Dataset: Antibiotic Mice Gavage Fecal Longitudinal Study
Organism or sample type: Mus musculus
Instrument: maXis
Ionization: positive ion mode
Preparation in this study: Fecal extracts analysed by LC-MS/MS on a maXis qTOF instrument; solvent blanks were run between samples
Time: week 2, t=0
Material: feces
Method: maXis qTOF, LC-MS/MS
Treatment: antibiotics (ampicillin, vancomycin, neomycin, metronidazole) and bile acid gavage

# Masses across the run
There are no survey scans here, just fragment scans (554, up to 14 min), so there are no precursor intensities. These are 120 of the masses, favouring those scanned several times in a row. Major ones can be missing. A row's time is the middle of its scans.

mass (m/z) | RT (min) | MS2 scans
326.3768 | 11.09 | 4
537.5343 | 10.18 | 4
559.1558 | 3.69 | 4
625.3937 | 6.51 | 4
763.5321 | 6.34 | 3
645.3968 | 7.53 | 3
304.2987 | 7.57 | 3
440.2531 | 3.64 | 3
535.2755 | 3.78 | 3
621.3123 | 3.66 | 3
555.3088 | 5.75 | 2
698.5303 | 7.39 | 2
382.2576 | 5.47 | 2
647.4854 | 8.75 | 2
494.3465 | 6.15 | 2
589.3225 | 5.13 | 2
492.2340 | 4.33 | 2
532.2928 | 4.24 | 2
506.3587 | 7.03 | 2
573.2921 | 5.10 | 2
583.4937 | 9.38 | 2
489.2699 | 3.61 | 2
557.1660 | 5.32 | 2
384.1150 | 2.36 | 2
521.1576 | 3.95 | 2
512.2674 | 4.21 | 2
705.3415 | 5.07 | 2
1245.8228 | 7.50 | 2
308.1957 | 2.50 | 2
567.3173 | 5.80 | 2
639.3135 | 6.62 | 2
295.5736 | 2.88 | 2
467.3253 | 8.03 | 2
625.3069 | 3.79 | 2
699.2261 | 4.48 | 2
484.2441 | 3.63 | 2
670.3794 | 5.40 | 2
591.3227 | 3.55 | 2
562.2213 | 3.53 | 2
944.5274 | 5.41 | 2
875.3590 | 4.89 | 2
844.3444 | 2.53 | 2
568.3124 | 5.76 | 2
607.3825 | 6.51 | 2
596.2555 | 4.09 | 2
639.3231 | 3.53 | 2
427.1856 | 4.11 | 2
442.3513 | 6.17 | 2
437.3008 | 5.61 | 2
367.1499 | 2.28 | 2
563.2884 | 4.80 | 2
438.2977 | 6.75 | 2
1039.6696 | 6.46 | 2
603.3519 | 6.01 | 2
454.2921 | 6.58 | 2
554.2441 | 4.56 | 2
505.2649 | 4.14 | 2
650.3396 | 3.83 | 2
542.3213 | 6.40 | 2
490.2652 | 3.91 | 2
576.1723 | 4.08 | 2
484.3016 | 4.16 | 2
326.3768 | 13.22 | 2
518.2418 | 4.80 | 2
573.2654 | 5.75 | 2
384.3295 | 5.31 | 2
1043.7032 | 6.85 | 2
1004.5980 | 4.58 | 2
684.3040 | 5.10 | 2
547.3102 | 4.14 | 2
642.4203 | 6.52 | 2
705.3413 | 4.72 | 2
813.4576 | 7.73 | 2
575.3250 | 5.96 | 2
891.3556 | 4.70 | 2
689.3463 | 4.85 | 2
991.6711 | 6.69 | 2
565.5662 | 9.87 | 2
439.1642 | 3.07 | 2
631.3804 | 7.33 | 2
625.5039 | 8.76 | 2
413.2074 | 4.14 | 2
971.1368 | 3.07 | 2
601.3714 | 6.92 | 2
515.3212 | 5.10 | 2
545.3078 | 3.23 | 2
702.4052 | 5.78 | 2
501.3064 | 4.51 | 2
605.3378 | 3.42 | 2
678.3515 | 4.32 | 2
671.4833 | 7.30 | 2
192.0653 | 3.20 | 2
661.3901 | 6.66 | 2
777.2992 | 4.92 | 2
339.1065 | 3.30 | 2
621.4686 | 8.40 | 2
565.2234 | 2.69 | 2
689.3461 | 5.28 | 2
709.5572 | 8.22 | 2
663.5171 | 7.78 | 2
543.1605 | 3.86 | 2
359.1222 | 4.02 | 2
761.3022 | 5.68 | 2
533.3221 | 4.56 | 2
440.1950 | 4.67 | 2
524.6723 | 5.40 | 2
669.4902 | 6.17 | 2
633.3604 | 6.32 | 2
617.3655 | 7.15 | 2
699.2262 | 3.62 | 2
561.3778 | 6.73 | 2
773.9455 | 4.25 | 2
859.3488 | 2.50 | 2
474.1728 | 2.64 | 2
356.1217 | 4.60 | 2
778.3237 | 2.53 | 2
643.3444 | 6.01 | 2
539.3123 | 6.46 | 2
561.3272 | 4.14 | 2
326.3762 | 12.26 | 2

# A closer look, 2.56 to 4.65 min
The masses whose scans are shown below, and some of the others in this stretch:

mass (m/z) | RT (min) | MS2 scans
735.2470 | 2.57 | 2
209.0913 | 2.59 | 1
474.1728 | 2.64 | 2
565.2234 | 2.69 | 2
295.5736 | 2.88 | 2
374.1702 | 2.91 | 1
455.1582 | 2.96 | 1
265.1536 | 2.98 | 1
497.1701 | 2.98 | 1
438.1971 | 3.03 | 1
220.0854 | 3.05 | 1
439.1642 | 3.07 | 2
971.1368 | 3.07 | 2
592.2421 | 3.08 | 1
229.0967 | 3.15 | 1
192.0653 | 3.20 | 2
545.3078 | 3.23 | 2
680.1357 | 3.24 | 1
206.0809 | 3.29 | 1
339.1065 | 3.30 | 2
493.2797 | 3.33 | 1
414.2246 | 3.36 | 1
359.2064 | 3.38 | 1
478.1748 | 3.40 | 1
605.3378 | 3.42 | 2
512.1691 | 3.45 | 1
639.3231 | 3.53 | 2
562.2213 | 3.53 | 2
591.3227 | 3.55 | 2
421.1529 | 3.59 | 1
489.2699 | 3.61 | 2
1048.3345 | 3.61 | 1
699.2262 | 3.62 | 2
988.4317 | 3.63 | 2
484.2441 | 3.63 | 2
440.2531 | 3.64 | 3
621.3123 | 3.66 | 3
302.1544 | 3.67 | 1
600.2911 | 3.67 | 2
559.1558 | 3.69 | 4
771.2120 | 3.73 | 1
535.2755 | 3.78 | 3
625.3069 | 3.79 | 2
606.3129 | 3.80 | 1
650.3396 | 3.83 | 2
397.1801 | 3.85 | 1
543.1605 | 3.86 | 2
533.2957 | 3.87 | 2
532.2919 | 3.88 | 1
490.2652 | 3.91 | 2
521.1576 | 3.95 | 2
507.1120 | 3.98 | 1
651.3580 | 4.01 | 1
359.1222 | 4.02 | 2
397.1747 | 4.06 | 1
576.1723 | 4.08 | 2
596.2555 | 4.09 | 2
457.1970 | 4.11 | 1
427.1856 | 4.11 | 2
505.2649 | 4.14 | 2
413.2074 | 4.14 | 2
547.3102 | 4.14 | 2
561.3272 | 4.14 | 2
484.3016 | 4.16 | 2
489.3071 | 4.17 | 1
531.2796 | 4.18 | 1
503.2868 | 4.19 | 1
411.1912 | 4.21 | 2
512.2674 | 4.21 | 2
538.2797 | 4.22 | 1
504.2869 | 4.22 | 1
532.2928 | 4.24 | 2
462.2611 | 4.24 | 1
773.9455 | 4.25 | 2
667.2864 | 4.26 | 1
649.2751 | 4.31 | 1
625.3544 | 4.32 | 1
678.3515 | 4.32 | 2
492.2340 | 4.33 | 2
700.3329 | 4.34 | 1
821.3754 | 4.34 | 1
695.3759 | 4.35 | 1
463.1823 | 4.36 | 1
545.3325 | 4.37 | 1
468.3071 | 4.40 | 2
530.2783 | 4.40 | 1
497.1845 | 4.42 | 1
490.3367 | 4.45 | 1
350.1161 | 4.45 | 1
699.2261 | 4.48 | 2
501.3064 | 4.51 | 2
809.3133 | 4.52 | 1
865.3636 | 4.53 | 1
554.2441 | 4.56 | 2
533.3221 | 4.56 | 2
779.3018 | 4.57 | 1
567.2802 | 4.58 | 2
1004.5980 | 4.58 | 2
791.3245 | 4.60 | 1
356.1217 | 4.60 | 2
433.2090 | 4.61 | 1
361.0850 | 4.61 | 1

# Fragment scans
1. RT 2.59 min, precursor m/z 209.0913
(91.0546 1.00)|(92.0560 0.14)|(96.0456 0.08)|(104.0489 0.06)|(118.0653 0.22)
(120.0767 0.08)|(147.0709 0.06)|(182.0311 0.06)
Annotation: Likely formula C10H12N2O3 ([M+H]+, ion C10H13N2O3+). Confidence 0.85.
Annotated peaks:
- 118.0653 = C8H8N+ (loss of C2H5NO3)
- 104.0489 = C7H6N+
- 91.0546 = C7H7+
Structure candidates for C10H12N2O3 [M+H]+, most likely first:
- benzyl N-(2-amino-2-oxoethyl)carbamate, NC(=O)CNC(=O)OCc1ccccc1, p=0.43
- not listed, p=0.57

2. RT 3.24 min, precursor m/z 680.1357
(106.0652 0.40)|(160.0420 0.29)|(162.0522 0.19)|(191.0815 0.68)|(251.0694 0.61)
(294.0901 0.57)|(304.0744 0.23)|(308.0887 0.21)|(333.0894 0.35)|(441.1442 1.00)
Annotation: Fragments with one fitting formula: 106.0652 C7H8N+. No confident formula. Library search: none.

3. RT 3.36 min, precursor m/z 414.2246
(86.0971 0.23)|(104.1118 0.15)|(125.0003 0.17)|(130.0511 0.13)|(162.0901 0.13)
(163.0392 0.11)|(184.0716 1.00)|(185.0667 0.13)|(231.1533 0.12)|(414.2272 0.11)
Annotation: Best ion formula, uncertain: C17H37NO8P+. A better scan would help confirm this.

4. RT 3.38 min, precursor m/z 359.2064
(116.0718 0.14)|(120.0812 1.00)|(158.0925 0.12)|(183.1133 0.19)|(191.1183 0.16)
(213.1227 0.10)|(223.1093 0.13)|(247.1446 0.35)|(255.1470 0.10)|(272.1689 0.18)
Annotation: Fragments with one fitting formula: 120.0812 C8H10N+. No confident formula. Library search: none.

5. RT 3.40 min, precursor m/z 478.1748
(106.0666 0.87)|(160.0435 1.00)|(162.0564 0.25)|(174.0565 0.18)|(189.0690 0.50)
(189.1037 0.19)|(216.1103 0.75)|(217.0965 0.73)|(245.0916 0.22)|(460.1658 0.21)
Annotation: Best ion formula, uncertain: C21H28N5O6S+. Confidence 0.58.
Annotated peaks:
- 460.1658 = C21H26N5O5S+ (loss of H2O)
- 217.0965 = C12H13N2O2+

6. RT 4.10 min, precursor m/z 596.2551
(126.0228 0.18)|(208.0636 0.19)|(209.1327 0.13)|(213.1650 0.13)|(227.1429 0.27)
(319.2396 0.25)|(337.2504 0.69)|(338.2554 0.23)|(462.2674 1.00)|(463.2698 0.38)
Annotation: Tentatively 3-Sulfocholyltaurine, CC(CCC(=O)NCCS(=O)(=O)O)C1CCC2C3C(O)CC4CC(OS(=O)(=O)O)CCC4(C)C3CC(O)C12C or a related isomer (C26H45NO10S2, [M+H]+). Confidence 0.52. Likely class: Steroids and steroid derivatives.
Annotated peaks:
- 462.2674 = C22H40NO9+
- 227.1429 = C16H19O+
- 209.1327 = C16H17+
- 208.0636 = C7H14NO4S+
Structure candidates for C26H45NO10S2 [M+H]+, most likely first:
- 3-Sulfocholyltaurine, CC(CCC(=O)NCCS(=O)(=O)O)C1CCC2C3C(O)CC4CC(OS(=O)(=O)O)CCC4(C)C3CC(O)C12C, p=0.40
- CC(CCC(=O)NCCS(=O)(=O)O)C1CCC2C3C(OS(=O)(=O)O)CC4CC(O)CCC4(C)C3CC(O)C12C, p=0.13
- CC(CCC(=O)NCCS(=O)(=O)O)C1CCC2C3C(OS(=O)(=O)O)C(O)C4CC(O)CCC4(C)C3CCC12C, p=0.06
- not listed, p=0.41

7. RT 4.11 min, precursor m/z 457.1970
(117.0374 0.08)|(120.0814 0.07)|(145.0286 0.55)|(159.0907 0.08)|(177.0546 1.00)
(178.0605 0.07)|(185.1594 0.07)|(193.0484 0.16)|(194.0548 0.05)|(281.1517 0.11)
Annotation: Likely formula C24H28N2O7 ([M+H]+, ion C24H29N2O7+). Confidence 0.76. Likely class: Cinnamic acids and derivatives.
Annotated peaks:
- 193.0484 = C10H9O4+
- 177.0546 = C10H9O3+
- 159.0907 = C10H11N2+
- 145.0286 = C9H5O2+
- 120.0814 = C8H10N+

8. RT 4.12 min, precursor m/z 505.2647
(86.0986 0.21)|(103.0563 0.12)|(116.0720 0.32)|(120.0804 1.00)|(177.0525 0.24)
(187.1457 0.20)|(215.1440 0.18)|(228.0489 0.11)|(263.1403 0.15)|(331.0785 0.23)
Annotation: Likely formula C25H36N4O7 ([M+H]+, ion C25H37N4O7+). Confidence 0.76.
Annotated peaks:
- 331.0785 = C15H13N3O6+•
- 263.1403 = C17H17N3+•
- 228.0489 = C9H10NO6+
- 177.0525 = C8H7N3O2+•
- 120.0804 = C8H10N+

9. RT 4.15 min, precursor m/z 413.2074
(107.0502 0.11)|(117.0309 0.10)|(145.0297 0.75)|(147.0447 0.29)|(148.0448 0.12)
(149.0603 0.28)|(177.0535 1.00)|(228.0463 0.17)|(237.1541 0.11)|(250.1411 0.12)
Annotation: Likely formula C23H28N2O5 ([M+H]+, ion C23H29N2O5+). A better scan would help confirm this. Confidence 0.85.
Annotated peaks:
- 177.0535 = C10H9O3+
- 149.0603 = C9H9O2+
- 147.0447 = C9H7O2+

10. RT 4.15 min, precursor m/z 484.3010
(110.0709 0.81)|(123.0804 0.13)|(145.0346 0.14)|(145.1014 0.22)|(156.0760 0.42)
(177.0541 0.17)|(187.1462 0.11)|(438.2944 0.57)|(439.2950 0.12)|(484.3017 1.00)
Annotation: Losses from the precursor: CH2O2 to 438.2944. Fragments with one fitting formula: 156.0760 C6H10N3O2+, 145.1014 C11H13+, 123.0804 C8H11O+, 110.0709 C5H8N3+. No confident formula. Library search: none.

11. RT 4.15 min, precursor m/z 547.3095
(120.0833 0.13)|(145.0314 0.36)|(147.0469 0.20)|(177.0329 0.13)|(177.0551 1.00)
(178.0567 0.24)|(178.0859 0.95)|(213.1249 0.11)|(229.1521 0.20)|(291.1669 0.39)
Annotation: Likely formula C28H42N4O7 ([M+H]+, ion C28H43N4O7+). A better scan would help confirm this. Confidence 0.74.
Annotated peaks:
- 213.1249 = C13H15N3+•
- 178.0859 = C10H12NO2+
- 177.0551 = C10H9O3+

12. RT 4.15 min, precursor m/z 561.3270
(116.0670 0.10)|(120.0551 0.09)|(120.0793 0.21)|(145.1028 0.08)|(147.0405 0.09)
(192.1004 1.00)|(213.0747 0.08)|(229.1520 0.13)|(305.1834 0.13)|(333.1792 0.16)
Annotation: Likely formula C29H44N4O7 ([M+H]+, ion C29H45N4O7+). A better scan would help confirm this. Confidence 0.87.
Annotated peaks:
- 333.1792 = C18H25N2O4+
- 213.0747 = C10H13O5+
- 192.1004 = C9H12N4O+•
- 147.0405 = C4H7N2O4+
- 120.0551 = C6H6N3+

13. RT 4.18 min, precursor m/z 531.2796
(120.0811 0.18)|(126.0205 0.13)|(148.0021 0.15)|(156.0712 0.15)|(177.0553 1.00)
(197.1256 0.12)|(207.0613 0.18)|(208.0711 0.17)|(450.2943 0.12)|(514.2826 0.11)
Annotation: Fragments with one fitting formula: 120.0811 C8H10N+. No confident formula. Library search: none.

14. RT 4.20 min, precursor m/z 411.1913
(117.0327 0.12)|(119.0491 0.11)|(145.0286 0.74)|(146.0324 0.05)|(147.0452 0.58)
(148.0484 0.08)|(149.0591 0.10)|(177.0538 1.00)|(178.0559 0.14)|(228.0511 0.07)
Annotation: Likely COc1cc(C=CC(=O)NCCCCNC(=O)C=Cc2ccc(O)cc2)ccc1O (C23H26N2O5, [M+H]+). Confidence 0.70. Likely class: Cinnamic acids and derivatives.
Annotated peaks:
- 177.0538 = C10H9O3+ feruloyl acylium
- 149.0591 = C9H9O2+
- 145.0286 = C9H5O2+
- 119.0491 = C8H7O+ from *C=Cc1ccc(O)cc1
- 117.0327 = C8H5O+
Structure candidates for C23H26N2O5 [M+H]+, most likely first:
- COc1cc(C=CC(=O)NCCCCNC(=O)C=Cc2ccc(O)cc2)ccc1O, p=0.70
- Coumaroyl feruloylputrescine, COc1cc(C=CC(=O)N(CCCCN)C(=O)C=Cc2ccc(O)cc2)ccc1O, p=0.04
- not listed, p=0.26

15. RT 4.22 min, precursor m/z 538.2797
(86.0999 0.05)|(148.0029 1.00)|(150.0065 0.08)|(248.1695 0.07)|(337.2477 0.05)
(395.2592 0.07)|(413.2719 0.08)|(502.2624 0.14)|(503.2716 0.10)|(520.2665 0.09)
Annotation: Likely formula C26H45NO7S ([M+Na]+, ion C26H45NNaO7S+). Confidence 0.78. Likely class: Steroids and steroid derivatives.
Annotated peaks:
- 413.2719 = C23H41O4S+

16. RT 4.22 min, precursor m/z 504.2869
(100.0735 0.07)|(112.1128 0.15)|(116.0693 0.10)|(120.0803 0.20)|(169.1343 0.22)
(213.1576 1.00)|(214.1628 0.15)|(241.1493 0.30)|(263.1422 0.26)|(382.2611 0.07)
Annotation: Best ion formula, uncertain: C26H39N4O6+. The selected precursor is its M+1 isotope peak.

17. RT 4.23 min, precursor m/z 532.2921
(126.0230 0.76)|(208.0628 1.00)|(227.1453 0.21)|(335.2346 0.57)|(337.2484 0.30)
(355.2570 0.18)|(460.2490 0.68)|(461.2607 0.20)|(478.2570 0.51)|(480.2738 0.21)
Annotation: Likely formula C26H45NO8S ([M+H]+, ion C26H46NO8S+).

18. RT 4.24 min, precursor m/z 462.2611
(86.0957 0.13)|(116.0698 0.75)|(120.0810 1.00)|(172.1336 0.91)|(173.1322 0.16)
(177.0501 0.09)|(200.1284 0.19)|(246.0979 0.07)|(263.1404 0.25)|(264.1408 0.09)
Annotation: Best ion formula, uncertain: C24H36N3O6+. Confidence 0.57.
Annotated peaks:
- 200.1284 = C10H18NO3+
- 177.0501 = C5H9N2O5+
- 173.1322 = C13H17+
- 172.1336 = C9H18NO2+
- 120.0810 = C8H10N+
- 116.0698 = C5H10NO2+
- 86.0957 = C5H12N+

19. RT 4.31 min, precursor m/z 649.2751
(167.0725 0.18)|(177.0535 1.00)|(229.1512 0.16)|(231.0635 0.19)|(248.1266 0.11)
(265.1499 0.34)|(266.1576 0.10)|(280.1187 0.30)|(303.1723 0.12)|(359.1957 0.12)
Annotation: Likely formula C35H40N2O10 ([M+H]+, ion C35H41N2O10+). A better scan would help confirm this. Confidence 0.76.
Annotated peaks:
- 359.1957 = C20H27N2O4+
- 248.1266 = C14H18NO3+
- 177.0535 = C10H9O3+
- 167.0725 = C12H9N+•

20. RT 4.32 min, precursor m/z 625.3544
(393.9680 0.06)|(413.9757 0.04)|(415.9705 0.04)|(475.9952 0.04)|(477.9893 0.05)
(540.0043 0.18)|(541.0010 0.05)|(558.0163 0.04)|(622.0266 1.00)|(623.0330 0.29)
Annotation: Best ion formula, uncertain: C40H49O6+. This spectrum alone may not be enough to confirm it. Much of the strong signal is not assigned to this ion.

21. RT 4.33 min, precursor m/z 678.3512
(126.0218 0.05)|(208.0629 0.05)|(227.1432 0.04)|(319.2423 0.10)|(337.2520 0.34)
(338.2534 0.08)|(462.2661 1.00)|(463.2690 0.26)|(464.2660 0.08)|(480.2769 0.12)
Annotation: Likely formula C32H55NO12S ([M+H]+, ion C32H56NO12S+).

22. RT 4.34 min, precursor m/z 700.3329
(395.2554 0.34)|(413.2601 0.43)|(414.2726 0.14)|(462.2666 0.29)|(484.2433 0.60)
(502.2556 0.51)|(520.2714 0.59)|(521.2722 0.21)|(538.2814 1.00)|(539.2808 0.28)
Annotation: Comes out with scan 21, and together they fit one molecule, C32H55NO12S, as [M+H]+ there and [M+Na]+ here. Tentatively CC(CCC(=O)NCCS(=O)(=O)O)C1CCC2C3C(O)CC4CC(OC5OC(CO)C(O)C(O)C5O)CCC4(C)C3CC(O)C12C or a related isomer (C32H55NO12S, [M+Na]+). Confidence 0.52.
Annotated peaks:
- 414.2726 = C24H39NaO4+•
- 395.2554 = C24H36NaO3+

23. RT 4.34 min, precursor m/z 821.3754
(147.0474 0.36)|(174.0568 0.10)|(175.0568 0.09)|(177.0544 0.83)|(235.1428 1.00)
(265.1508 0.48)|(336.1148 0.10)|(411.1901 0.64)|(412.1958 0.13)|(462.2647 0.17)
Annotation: Best ion formula, uncertain: C46H53N4O10+. Confidence 0.90.
Annotated peaks:
- 462.2647 = C29H36NO4+
- 411.1901 = C23H27N2O5+
- 265.1508 = C9H21N4O5+
- 235.1428 = C13H19N2O2+
- 177.0544 = C10H9O3+

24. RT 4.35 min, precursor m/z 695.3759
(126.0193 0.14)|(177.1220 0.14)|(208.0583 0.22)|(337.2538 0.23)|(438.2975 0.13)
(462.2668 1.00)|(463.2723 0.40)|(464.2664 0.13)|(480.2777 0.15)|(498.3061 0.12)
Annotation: Comes out with scan 22, and together they fit one molecule, C32H55NO12S, as [M+Na]+ there and [M+NH4]+ here. The ion is then C32H59N2O12S+.

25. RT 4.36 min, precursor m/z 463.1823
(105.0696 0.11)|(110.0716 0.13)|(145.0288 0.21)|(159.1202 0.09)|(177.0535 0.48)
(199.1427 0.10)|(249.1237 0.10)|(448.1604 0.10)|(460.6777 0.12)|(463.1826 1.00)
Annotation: [M+Na]+ of C24H28N2O6; best candidate, uncertain: Diferuloyl putrescine, COc1cc(C=CC(=O)NCCCCNC(=O)C=Cc2ccc(O)c(OC)c2)ccc1O. This ion alone may not settle the call. Confidence 0.65.
Annotated peaks:
- 463.1826 = C24H28N2NaO6+ (precursor)
- 448.1604 = C23H25N2NaO6+•
- 199.1427 = C10H19N2O2+
- 177.0535 = C10H9O3+
- 145.0288 = C9H5O2+
- 105.0696 = C8H9+

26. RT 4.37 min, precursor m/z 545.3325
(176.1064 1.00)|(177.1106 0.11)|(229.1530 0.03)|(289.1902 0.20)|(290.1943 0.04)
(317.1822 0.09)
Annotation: Likely formula C29H44N4O6 ([M+H]+, ion C29H45N4O6+). Confidence 0.79.
Annotated peaks:
- 317.1822 = C13H25N4O5+
- 289.1902 = C17H25N2O2+
- 176.1064 = C11H14NO+

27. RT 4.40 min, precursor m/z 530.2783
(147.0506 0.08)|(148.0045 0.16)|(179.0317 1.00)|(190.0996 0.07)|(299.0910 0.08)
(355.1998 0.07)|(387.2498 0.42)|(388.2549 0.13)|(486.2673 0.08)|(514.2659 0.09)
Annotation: Best ion formula, uncertain: C26H44NO8S+. A better scan would help confirm this. Much of the strong signal is not assigned to this ion.

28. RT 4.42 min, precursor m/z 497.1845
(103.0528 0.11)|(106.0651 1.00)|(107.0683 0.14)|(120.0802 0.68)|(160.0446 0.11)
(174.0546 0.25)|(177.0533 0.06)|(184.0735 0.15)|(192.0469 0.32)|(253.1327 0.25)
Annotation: Likely formula C25H28N4O5S ([M+H]+, ion C25H29N4O5S+). Confidence 0.78.
Annotated peaks:
- 192.0469 = C10H10NOS+
- 174.0546 = C10H8NO2+
- 120.0802 = C8H10N+
- 106.0651 = C7H8N+
Structure candidates for C25H28N4O5S [M+H]+, most likely first:
- CC1(C)SC2C(NC(=O)C(NC(=O)C(N)Cc3ccccc3)c3ccccc3)C(=O)N2C1C(=O)O, p=0.06
- CNC(C(=O)NC(C(=O)NC1C(=O)N2C1SC(C)(C)C2C(=O)O)c1ccccc1)c1ccccc1 (in silico), p=0.04
- not listed, p=0.90

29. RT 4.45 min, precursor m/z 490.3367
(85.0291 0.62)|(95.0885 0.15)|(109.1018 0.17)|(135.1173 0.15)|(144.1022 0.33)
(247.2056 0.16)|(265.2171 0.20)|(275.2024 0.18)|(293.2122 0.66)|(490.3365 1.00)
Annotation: Fragments with one fitting formula: 144.1022 C7H14NO2+. No confident formula. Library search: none.

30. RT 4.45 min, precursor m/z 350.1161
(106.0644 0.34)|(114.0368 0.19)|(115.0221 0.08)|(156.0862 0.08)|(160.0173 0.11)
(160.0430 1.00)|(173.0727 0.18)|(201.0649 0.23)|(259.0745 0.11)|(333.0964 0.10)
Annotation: [M+H]+ of C16H19N3O4S; probably Ampicillin, CC1(C)SC2C(NC(=O)C(N)c3ccccc3)C(=O)N2C1C(=O)O or a near isomer. Confidence 0.80.
Annotated peaks:
- 259.0745 = C10H15N2O4S+ (loss of C6H5N)
- 201.0649 = C11H9N2O2+
- 160.0430 = C6H10NO2S+
- 114.0368 = C5H8NS+
- 106.0644 = C7H8N+

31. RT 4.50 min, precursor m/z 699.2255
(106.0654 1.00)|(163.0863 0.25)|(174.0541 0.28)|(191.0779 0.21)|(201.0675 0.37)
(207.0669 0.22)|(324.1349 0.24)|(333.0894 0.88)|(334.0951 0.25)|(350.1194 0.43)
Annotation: Appears at about the same time as scan 30, and the two masses fit one molecule, C16H19N3O4S, as [M+H]+ there and [2M+H]+ here. From this scan alone: [M+H]+ of C32H38N6O8S2; probably CC1(C)SC(C(NC(=O)C(N)c2ccccc2)C(=O)NC(C(=O)NC2C(=O)N3C2SC(C)(C)C3C(=O)O)c2ccccc2)NC1C(=O)O or a near isomer. Confidence 0.75. Likely class: Peptidomimetics.
Annotated peaks:
- 201.0675 = C6H11N5OS+•
- 191.0779 = C5H11N4O4+
- 174.0541 = C10H8NO2+
- 163.0863 = C9H11N2O+
- 106.0654 = C7H8N+

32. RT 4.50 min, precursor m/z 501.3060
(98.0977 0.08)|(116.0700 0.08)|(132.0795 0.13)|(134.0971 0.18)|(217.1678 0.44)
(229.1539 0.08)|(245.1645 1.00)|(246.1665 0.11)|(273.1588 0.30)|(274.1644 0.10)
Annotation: Best ion formula, uncertain: C27H41N4O5+. A better scan would help confirm this. Confidence 0.87.
Annotated peaks:
- 273.1588 = C16H21N2O2+
- 245.1645 = C15H21N2O+
- 229.1539 = C11H21N2O3+
- 134.0971 = C9H12N+
- 116.0700 = C5H10NO2+

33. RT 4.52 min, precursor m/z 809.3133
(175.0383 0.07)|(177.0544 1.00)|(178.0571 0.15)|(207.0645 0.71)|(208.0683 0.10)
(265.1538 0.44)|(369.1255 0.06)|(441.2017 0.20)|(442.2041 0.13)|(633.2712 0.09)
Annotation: Best ion formula, uncertain: C41H49N2O15+. Confidence 0.85.
Annotated peaks:
- 441.2017 = C24H29N2O6+
- 265.1538 = C14H21N2O3+
- 207.0645 = C11H11O4+
- 177.0544 = C10H9O3+
- 175.0383 = C10H7O3+

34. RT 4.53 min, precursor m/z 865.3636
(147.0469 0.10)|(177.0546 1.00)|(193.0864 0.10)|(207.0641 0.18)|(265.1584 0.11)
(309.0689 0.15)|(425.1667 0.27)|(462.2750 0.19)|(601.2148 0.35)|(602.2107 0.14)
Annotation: Best ion formula, uncertain: C46H57O16+. Confidence 0.55.
Annotated peaks:
- 462.2750 = C30H38O4+•
- 265.1584 = C19H21O+
- 207.0641 = C11H11O4+
- 193.0864 = C11H13O3+
- 177.0546 = C10H9O3+

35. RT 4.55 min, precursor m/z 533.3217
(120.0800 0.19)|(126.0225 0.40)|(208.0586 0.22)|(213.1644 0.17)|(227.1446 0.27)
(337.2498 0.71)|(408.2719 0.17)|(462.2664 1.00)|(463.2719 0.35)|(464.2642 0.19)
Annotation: Tentatively Taurocholic acid, CC(CCC(=O)NCCS(=O)(=O)O)C1CCC2C3C(O)CC4CC(O)CCC4(C)C3CC(O)C12C or a related isomer (C26H45NO7S, [M+NH4]+). Confidence 0.65. Likely class: Steroids and steroid derivatives. A better scan would help confirm this.
Annotated peaks:
- 462.2664 = C26H40NO4S+
- 408.2719 = C23H38NO5+
- 337.2498 = C16H37N2O3S+
- 126.0225 = C2H8NO3S+
- 120.0800 = C8H10N+

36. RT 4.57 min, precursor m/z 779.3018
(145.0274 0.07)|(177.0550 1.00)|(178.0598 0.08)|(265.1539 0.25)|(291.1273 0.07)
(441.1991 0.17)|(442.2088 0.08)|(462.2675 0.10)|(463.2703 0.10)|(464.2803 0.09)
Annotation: Likely formula C40H46N2O14 ([M+H]+, ion C40H47N2O14+). A better scan would help confirm this. Confidence 0.81.
Annotated peaks:
- 464.2803 = C29H38NO4+
- 441.1991 = C21H31NO9+•
- 265.1539 = C14H21N2O3+
- 177.0550 = C10H9O3+
- 145.0274 = C9H5O2+

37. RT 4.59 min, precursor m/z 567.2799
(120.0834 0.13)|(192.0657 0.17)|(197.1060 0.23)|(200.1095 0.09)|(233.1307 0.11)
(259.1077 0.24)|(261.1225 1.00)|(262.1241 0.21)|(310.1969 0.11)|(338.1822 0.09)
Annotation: Best ion formula, uncertain: C30H39N4O7+. Confidence 0.55.
Annotated peaks:
- 310.1969 = C12H28N3O6+
- 261.1225 = C14H17N2O3+
- 259.1077 = C14H15N2O3+
- 197.1060 = C13H13N2+
- 192.0657 = C10H10NO3+

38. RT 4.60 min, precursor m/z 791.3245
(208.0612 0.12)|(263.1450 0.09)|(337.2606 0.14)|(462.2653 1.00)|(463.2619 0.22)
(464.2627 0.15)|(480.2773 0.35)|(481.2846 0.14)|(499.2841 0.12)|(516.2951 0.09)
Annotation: No confident formula. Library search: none.

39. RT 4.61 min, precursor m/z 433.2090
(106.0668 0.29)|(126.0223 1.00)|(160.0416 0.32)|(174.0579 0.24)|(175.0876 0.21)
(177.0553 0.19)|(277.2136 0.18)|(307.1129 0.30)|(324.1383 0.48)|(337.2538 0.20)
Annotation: No confident formula. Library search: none.

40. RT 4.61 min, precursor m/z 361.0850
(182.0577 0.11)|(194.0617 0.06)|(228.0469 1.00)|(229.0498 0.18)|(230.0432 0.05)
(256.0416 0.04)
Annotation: Likely formula C17H16N2O5S ([M+H]+, ion C17H17N2O5S+). Confidence 0.79.
Annotated peaks:
- 228.0469 = C13H10NOS+
- 182.0577 = C9H10O4+•

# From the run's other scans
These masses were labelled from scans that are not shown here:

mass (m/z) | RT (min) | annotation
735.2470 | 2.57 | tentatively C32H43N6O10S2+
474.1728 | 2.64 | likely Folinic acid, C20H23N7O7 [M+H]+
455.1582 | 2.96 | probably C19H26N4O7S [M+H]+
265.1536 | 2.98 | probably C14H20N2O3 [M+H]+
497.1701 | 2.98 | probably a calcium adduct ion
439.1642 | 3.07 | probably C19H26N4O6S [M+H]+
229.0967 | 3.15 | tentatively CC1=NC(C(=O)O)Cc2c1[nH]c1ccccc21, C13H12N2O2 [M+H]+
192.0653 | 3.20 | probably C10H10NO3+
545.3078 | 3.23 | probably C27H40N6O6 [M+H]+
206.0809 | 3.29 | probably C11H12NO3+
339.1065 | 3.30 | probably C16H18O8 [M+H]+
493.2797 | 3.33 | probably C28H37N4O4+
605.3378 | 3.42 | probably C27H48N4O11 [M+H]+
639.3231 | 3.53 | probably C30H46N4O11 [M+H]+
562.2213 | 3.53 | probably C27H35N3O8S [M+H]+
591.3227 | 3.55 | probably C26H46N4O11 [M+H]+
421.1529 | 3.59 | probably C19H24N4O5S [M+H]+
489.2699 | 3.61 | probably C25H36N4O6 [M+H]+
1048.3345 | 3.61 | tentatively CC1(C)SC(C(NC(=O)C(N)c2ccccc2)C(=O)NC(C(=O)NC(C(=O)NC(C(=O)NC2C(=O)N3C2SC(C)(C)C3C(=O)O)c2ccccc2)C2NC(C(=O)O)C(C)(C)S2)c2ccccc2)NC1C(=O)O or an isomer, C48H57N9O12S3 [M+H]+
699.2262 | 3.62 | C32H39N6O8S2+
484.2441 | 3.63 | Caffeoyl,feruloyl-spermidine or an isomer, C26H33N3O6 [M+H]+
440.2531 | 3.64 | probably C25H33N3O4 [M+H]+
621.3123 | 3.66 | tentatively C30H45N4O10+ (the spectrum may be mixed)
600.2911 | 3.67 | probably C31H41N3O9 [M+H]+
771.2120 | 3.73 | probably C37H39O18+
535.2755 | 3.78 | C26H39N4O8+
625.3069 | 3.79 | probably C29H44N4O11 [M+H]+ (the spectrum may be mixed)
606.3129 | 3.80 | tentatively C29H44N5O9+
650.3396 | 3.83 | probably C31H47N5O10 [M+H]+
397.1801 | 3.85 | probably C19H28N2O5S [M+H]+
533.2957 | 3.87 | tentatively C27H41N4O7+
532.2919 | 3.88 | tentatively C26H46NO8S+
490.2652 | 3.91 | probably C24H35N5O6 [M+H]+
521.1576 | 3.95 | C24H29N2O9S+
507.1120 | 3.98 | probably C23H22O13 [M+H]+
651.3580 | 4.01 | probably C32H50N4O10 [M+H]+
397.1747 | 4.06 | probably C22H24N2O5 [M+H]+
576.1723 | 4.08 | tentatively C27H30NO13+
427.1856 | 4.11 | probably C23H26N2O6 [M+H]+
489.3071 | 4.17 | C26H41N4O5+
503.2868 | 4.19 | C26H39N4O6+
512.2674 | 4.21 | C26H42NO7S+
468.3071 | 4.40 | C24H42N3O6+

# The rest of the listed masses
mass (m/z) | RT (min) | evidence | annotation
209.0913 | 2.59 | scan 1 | probably C10H12N2O3 [M+H]+
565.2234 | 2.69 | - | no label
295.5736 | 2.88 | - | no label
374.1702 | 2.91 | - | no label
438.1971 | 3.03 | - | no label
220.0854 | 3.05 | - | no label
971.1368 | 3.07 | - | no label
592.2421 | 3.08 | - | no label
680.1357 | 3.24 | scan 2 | no label
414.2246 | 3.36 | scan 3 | tentatively C17H37NO8P+
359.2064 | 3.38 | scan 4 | no label
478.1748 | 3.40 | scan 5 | tentatively C21H28N5O6S+
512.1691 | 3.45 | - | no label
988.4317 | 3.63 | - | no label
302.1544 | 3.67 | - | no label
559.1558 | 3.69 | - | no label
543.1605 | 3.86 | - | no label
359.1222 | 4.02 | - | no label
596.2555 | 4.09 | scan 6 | tentatively 3-Sulfocholyltaurine or an isomer, C26H45NO10S2 [M+H]+
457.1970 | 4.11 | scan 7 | probably C24H28N2O7 [M+H]+
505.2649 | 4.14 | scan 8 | probably C25H36N4O7 [M+H]+
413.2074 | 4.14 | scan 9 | probably C23H28N2O5 [M+H]+
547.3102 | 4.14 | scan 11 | probably C28H42N4O7 [M+H]+
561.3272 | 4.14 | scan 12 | probably C29H44N4O7 [M+H]+
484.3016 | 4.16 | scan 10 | no label
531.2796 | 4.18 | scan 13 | no label
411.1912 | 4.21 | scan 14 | likely COc1cc(C=CC(=O)NCCCCNC(=O)C=Cc2ccc(O)cc2)ccc1O, C23H26N2O5 [M+H]+
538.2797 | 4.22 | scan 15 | probably C26H45NO7S [M+Na]+
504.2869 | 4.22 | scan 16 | perhaps an isotope peak of C26H39N4O6+
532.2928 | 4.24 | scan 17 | probably C26H45NO8S [M+H]+
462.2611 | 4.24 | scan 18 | tentatively C24H36N3O6+
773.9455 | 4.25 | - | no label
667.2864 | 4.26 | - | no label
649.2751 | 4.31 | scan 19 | probably C35H40N2O10 [M+H]+
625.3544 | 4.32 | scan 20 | tentatively C40H49O6+ (the spectrum may be mixed)
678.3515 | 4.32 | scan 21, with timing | probably [M+H]+ of the molecule that gives 700.3329 (C32H55NO12S)
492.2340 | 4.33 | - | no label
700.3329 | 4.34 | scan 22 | tentatively CC(CCC(=O)NCCS(=O)(=O)O)C1CCC2C3C(O)CC4CC(OC5OC(CO)C(O)C(O)C5O)CCC4(C)C3CC(O)C12C or an isomer, C32H55NO12S [M+Na]+
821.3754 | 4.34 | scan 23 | tentatively C46H53N4O10+
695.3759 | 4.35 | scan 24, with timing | probably [M+NH4]+ of the molecule that gives 700.3329 (C32H55NO12S)
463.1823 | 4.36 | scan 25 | tentatively Diferuloyl putrescine, C24H28N2O6 [M+Na]+
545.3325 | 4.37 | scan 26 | probably C29H44N4O6 [M+H]+
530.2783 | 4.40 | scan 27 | tentatively C26H44NO8S+ (the spectrum may be mixed)
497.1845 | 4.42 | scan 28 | probably C25H28N4O5S [M+H]+
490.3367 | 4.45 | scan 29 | no label
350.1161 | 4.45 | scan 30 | likely Ampicillin or an isomer, C16H19N3O4S [M+H]+
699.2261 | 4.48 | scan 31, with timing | likely CC1(C)SC(C(NC(=O)C(N)c2ccccc2)C(=O)NC(C(=O)NC2C(=O)N3C2SC(C)(C)C3C(=O)O)c2ccccc2)NC1C(=O)O or an isomer, C32H38N6O8S2 [M+H]+, though it may just be [2M+H]+ of the molecule that gives 350.1161 (likely Ampicillin or an isomer)
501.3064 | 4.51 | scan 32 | tentatively C27H41N4O5+
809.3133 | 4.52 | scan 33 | tentatively C41H49N2O15+
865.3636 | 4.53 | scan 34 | tentatively C46H57O16+
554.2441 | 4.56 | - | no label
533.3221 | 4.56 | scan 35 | tentatively Taurocholic acid or an isomer, C26H45NO7S [M+NH4]+
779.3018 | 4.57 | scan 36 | probably C40H46N2O14 [M+H]+
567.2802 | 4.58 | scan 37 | tentatively C30H39N4O7+
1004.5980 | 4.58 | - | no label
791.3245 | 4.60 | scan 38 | no label
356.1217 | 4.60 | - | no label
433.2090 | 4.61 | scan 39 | no label
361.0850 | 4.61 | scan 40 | probably C17H16N2O5S [M+H]+

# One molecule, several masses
- At 4.34 min, 3 masses probably come from one molecule, tentatively CC(CCC(=O)NCCS(=O)(=O)O)C1CCC2C3C(O)CC4CC(OC5OC(CO)C(O)C(O)C5O)CCC4(C)C3CC(O)C12C or an isomer (C32H55NO12S): 700.3329 [M+Na]+, 678.3515 [M+H]+ and 695.3759 [M+NH4]+.